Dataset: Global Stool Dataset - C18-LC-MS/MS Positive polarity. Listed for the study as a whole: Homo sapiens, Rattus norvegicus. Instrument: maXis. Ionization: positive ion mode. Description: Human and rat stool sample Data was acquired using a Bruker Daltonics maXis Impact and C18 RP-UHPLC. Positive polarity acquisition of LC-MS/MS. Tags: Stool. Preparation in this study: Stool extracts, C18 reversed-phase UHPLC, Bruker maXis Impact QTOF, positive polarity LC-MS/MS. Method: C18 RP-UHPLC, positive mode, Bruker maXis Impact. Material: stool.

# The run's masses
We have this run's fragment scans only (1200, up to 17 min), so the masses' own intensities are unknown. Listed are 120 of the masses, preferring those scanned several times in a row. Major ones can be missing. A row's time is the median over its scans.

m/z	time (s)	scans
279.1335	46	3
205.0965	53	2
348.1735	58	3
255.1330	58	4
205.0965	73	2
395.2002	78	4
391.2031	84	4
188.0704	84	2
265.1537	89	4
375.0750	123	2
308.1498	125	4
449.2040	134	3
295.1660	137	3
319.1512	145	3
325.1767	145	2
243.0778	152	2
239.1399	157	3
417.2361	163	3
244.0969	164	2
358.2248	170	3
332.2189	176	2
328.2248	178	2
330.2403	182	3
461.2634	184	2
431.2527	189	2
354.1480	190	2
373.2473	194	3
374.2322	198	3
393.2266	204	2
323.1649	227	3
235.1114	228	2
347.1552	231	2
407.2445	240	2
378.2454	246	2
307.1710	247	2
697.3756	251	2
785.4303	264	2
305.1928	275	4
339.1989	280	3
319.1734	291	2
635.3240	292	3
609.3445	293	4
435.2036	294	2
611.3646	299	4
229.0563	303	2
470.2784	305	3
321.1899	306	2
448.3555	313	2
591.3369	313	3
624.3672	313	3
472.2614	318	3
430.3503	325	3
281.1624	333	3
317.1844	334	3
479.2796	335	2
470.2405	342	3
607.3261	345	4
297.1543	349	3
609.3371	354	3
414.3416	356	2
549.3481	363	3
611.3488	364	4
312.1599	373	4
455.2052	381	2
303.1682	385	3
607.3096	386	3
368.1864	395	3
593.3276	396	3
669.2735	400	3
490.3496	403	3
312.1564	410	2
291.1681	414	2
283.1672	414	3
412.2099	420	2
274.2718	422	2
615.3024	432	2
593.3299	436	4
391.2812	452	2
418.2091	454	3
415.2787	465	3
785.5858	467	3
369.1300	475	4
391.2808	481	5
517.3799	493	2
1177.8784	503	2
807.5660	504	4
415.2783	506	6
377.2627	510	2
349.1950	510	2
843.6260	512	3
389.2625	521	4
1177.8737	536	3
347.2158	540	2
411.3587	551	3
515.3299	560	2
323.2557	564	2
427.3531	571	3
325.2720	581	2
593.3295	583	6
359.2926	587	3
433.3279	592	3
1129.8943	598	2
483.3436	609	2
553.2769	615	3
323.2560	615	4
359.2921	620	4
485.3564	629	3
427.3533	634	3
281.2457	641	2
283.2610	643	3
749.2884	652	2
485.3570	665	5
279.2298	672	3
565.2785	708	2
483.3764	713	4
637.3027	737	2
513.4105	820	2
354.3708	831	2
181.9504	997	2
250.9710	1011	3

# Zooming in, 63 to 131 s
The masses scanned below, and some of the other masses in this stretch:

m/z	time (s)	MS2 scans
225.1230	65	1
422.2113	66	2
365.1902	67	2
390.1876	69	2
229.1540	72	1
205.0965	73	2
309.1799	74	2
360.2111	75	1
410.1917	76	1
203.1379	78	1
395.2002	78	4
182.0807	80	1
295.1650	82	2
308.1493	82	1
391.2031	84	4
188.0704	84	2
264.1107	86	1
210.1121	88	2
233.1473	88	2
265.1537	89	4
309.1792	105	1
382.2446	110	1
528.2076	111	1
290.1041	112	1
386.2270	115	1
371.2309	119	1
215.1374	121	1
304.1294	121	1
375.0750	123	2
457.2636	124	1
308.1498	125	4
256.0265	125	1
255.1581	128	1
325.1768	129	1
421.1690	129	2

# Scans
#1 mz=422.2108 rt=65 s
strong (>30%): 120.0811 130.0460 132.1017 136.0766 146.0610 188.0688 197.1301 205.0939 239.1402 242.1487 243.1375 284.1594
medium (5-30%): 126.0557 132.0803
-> Losses from the precursor: C6H12O6 to 242.1487. By mass alone: 132.1017 C6H14NO2+, 132.0803 C9H10N+. No formula scored well. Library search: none.

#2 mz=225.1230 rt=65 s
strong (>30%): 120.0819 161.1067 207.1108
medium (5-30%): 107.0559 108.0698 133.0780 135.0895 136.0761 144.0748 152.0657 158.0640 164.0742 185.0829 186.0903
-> Ion formula probably C11H17N2O3+. A better scan would help confirm this.

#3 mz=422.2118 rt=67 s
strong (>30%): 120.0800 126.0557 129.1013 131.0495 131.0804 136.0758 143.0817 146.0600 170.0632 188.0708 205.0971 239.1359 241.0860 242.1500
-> Losses from the precursor: C6H12O6 to 242.1500. By mass alone: 131.0804 C5H11N2O2+, 120.0800 C8H10N+. Commonly read as 120.0800 (phenylalanine immonium), though other structures fit. No formula scored well. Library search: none.

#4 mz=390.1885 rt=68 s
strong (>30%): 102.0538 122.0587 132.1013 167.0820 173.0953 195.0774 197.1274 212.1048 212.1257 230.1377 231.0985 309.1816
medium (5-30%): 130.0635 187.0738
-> Ion formula probably C21H28NO6+. Confidence 0.54.
Peaks:
  102.0538: C4H8NO2+
  122.0587: C7H8NO+
  130.0635: C9H8N+
  132.1013: C6H14NO2+
  173.0953: C12H13O+
  187.0738: C12H11O2+
  212.1048: C14H14NO+
  212.1257: C11H18NO3+
  230.1377: C11H20NO4+
  231.0985: C14H15O3+

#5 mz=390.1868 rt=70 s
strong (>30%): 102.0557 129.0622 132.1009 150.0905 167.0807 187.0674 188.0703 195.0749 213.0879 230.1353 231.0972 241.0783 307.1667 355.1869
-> By mass alone: 150.0905 C9H12NO+. No formula scored well. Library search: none.

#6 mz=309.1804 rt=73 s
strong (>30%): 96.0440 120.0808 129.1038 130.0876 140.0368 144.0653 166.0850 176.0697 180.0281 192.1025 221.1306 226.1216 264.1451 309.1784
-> By mass alone: 144.0653 C6H10NO3+, 120.0808 C8H10N+, 96.0440 C5H6NO+. Commonly read as 120.0808 (phenylalanine immonium), though other structures fit. No formula scored well. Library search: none.

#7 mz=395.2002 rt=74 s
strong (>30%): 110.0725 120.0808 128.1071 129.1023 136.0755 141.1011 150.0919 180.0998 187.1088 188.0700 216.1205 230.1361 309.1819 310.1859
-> By mass alone: 136.0755 C8H10NO+, 120.0808 C8H10N+. Commonly read as 136.0755 (tyrosine immonium), 120.0808 (phenylalanine immonium), though other structures fit. No formula scored well. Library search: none.

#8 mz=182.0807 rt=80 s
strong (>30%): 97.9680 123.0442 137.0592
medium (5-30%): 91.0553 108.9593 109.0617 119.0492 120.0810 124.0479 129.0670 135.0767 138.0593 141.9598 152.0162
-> Ion formula probably C9H12NO3+. A better scan would help confirm this.

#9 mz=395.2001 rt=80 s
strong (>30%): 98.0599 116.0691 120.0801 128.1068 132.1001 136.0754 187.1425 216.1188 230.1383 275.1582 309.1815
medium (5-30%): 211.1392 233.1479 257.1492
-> Losses from the precursor: C6H10O5 to 233.1479. By mass alone: 136.0754 C8H10NO+, 128.1068 C7H14NO+, 120.0801 C8H10N+, 116.0691 C5H10NO2+, 98.0599 C5H8NO+. Commonly read as 136.0754 (tyrosine immonium), 120.0801 (phenylalanine immonium), though other structures fit. No formula scored well. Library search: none.

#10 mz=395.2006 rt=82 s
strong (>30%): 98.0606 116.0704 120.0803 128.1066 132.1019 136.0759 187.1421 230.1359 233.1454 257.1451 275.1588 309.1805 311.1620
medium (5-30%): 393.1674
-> By mass alone: 128.1066 C7H14NO+, 120.0803 C8H10N+, 116.0704 C5H10NO2+. Commonly read as 120.0803 (phenylalanine immonium), though other structures fit. No formula scored well. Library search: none.

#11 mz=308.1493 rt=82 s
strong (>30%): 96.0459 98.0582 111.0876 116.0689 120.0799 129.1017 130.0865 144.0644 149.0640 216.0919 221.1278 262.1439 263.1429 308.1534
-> Losses from the precursor: CH2O2 to 262.1439. By mass alone: 144.0644 C6H10NO3+, 129.1017 C6H13N2O+, 120.0799 C8H10N+, 116.0689 C5H10NO2+. Commonly read as 120.0799 (phenylalanine immonium), though other structures fit. No formula scored well. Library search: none.

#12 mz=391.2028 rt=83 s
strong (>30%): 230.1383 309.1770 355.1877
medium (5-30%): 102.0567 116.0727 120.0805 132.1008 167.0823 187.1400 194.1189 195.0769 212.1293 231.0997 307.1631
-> C17H31N2O8+; most likely C17H30N2O8 as [M+H]+. No structure assigned. Confidence 0.80. Class: Carboxylic acids and derivatives. A better scan would help confirm this.
Peaks:
  120.0805: C8H10N+
  132.1008: C6H14NO2+
  212.1293: C14H16N2+•
  230.1383: C11H20NO4+
  231.0997: C14H15O3+
  307.1631: C16H23N2O4+
  309.1770: C16H25N2O4+
Ranked candidates for C17H30N2O8 [M+H]+:
  CC(C)CC(NCC(=O)C(O)C(O)C(O)CO)C(=O)N1CCCC1C(=O)O (in silico): 0.14
  something else: 0.86

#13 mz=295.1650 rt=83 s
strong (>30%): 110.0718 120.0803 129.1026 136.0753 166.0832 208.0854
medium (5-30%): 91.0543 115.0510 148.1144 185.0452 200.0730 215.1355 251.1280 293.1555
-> Ion formula probably C15H23N2O4+. A better scan would help confirm this.

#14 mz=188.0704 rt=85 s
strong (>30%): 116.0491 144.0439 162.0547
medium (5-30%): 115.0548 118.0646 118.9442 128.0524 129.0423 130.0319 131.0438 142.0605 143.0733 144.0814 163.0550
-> The ion is C11H10NO2+. A better scan would help confirm this. Confidence 0.96.
Peaks:
  116.0491: C8H6N+ (loss of C3H4O2)
  118.0646: C8H8N+ (loss of C3H2O2)
  144.0439: C9H6NO+ (loss of C2H4O)
  162.0547: C9H8NO2+ (loss of C2H2)

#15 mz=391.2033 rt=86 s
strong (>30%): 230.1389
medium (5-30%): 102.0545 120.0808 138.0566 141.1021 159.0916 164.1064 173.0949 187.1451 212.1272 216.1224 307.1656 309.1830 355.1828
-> Ion formula probably C17H31N2O8+. A better scan would help confirm this. Confidence 0.69.
Peaks:
  102.0545: C4H8NO2+
  120.0808: C8H10N+
  141.1021: C7H13N2O+
  164.1064: C10H14NO+
  173.0949: C12H13O+
  212.1272: C11H18NO3+
  216.1224: C10H18NO4+
  230.1389: C14H18N2O+•
  355.1828: C17H27N2O6+ (loss of 2 H2O)
Ranked candidates for C17H30N2O8 [M+H]+:
  CC(C)CC(NCC(=O)C(O)C(O)C(O)CO)C(=O)N1CCCC1C(=O)O (in silico): 0.08
  CCC(C)C(NCC(=O)C(O)C(O)C(O)CO)C(=O)N1CCCC1C(=O)O (in silico): 0.03
  something else: 0.89

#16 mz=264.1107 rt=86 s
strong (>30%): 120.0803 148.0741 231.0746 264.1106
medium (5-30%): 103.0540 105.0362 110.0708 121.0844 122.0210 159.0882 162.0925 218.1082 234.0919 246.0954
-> By mass alone: 120.0803 C8H10N+, 103.0540 C8H7+. Commonly read as 120.0803 (phenylalanine immonium), though other structures fit. No formula scored well. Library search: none.

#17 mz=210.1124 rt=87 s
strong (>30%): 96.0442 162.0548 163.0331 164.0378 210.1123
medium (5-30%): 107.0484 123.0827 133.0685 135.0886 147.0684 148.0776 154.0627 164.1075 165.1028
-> Ion formula probably C11H16NO3+. A better scan would help confirm this. Some main peaks are unassigned, so the spectrum may be mixed.

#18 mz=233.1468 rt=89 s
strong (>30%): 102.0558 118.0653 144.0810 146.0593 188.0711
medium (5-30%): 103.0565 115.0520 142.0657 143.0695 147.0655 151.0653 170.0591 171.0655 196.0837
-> No formula scored well. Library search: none.

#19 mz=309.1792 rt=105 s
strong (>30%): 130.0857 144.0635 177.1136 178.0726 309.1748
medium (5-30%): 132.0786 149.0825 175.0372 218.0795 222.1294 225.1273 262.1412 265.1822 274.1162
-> By mass alone: 130.0857 C6H12NO2+. Formula candidates: C16H25N2O4+ 0.17. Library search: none.

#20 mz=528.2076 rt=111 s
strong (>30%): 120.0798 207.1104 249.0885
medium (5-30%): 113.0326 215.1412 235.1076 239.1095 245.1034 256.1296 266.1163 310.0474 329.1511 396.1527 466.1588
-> By mass alone: 120.0798 C8H10N+. Commonly read as 120.0798 (phenylalanine immonium), though other structures fit. No formula scored well. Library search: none.

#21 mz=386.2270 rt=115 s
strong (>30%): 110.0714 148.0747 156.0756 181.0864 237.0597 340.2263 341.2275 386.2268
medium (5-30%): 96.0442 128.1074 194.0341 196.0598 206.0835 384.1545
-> By mass alone: 96.0442 C5H6NO+. No formula scored well. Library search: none.

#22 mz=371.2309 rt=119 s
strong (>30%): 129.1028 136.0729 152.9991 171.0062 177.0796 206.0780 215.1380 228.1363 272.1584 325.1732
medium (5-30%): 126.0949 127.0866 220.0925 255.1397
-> Ion formula probably C22H31N2O3+.

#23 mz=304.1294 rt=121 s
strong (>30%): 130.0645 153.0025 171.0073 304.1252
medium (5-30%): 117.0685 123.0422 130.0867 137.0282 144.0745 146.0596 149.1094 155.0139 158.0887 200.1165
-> By mass alone: 130.0645 C9H8N+, 117.0685 C9H9+. Commonly read as 130.0645 (indole methylene), though other structures fit. No formula scored well. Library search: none.

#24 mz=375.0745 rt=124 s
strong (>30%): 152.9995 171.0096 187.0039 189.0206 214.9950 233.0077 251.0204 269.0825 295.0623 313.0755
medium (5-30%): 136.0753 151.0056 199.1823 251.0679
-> By mass alone: 136.0753 C8H10NO+. Commonly read as 136.0753 (tyrosine immonium), though other structures fit. No formula scored well. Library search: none.

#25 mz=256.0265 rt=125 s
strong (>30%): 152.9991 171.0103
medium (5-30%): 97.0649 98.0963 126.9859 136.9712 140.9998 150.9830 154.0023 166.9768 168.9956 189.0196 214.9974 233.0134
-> Losses from the precursor: C5H7NO3 to 126.9859. By mass alone: 97.0649 C6H9O+. No formula scored well. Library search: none.

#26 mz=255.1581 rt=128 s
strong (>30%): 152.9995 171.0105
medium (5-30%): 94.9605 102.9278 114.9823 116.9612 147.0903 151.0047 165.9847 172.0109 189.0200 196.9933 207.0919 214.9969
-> By mass alone: 147.0903 C9H11N2+. No formula scored well. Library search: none.

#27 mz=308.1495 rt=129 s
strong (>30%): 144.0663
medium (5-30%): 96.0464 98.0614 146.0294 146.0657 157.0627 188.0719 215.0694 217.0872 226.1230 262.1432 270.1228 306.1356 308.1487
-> Losses from the precursor: CH2O2 to 262.1432, C3H9NO2 to 217.0872. No formula scored well. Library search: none.

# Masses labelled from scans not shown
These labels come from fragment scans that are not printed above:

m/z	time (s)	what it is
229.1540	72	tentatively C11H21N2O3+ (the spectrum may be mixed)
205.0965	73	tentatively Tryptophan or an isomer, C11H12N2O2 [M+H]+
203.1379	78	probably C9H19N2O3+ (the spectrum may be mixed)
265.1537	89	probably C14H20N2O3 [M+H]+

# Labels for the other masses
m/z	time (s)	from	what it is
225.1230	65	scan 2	tentatively C11H17N2O3+
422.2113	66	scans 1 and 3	unknown
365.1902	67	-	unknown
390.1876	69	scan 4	tentatively C21H28NO6+
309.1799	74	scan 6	unknown
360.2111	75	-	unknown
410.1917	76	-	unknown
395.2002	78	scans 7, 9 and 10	unknown
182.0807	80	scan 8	tentatively C9H12NO3+
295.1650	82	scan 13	tentatively C15H23N2O4+
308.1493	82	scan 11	unknown
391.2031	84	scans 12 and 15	probably C17H30N2O8 [M+H]+
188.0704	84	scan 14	probably C11H10NO2+
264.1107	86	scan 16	unknown
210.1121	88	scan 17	tentatively C11H16NO3+ (the spectrum may be mixed)
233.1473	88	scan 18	unknown
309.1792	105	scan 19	unknown
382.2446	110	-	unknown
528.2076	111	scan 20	unknown
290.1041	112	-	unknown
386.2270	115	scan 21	unknown
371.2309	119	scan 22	tentatively C22H31N2O3+
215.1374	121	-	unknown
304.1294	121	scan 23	unknown
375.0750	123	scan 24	unknown
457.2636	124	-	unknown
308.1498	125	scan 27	unknown
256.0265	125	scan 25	unknown
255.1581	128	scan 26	unknown
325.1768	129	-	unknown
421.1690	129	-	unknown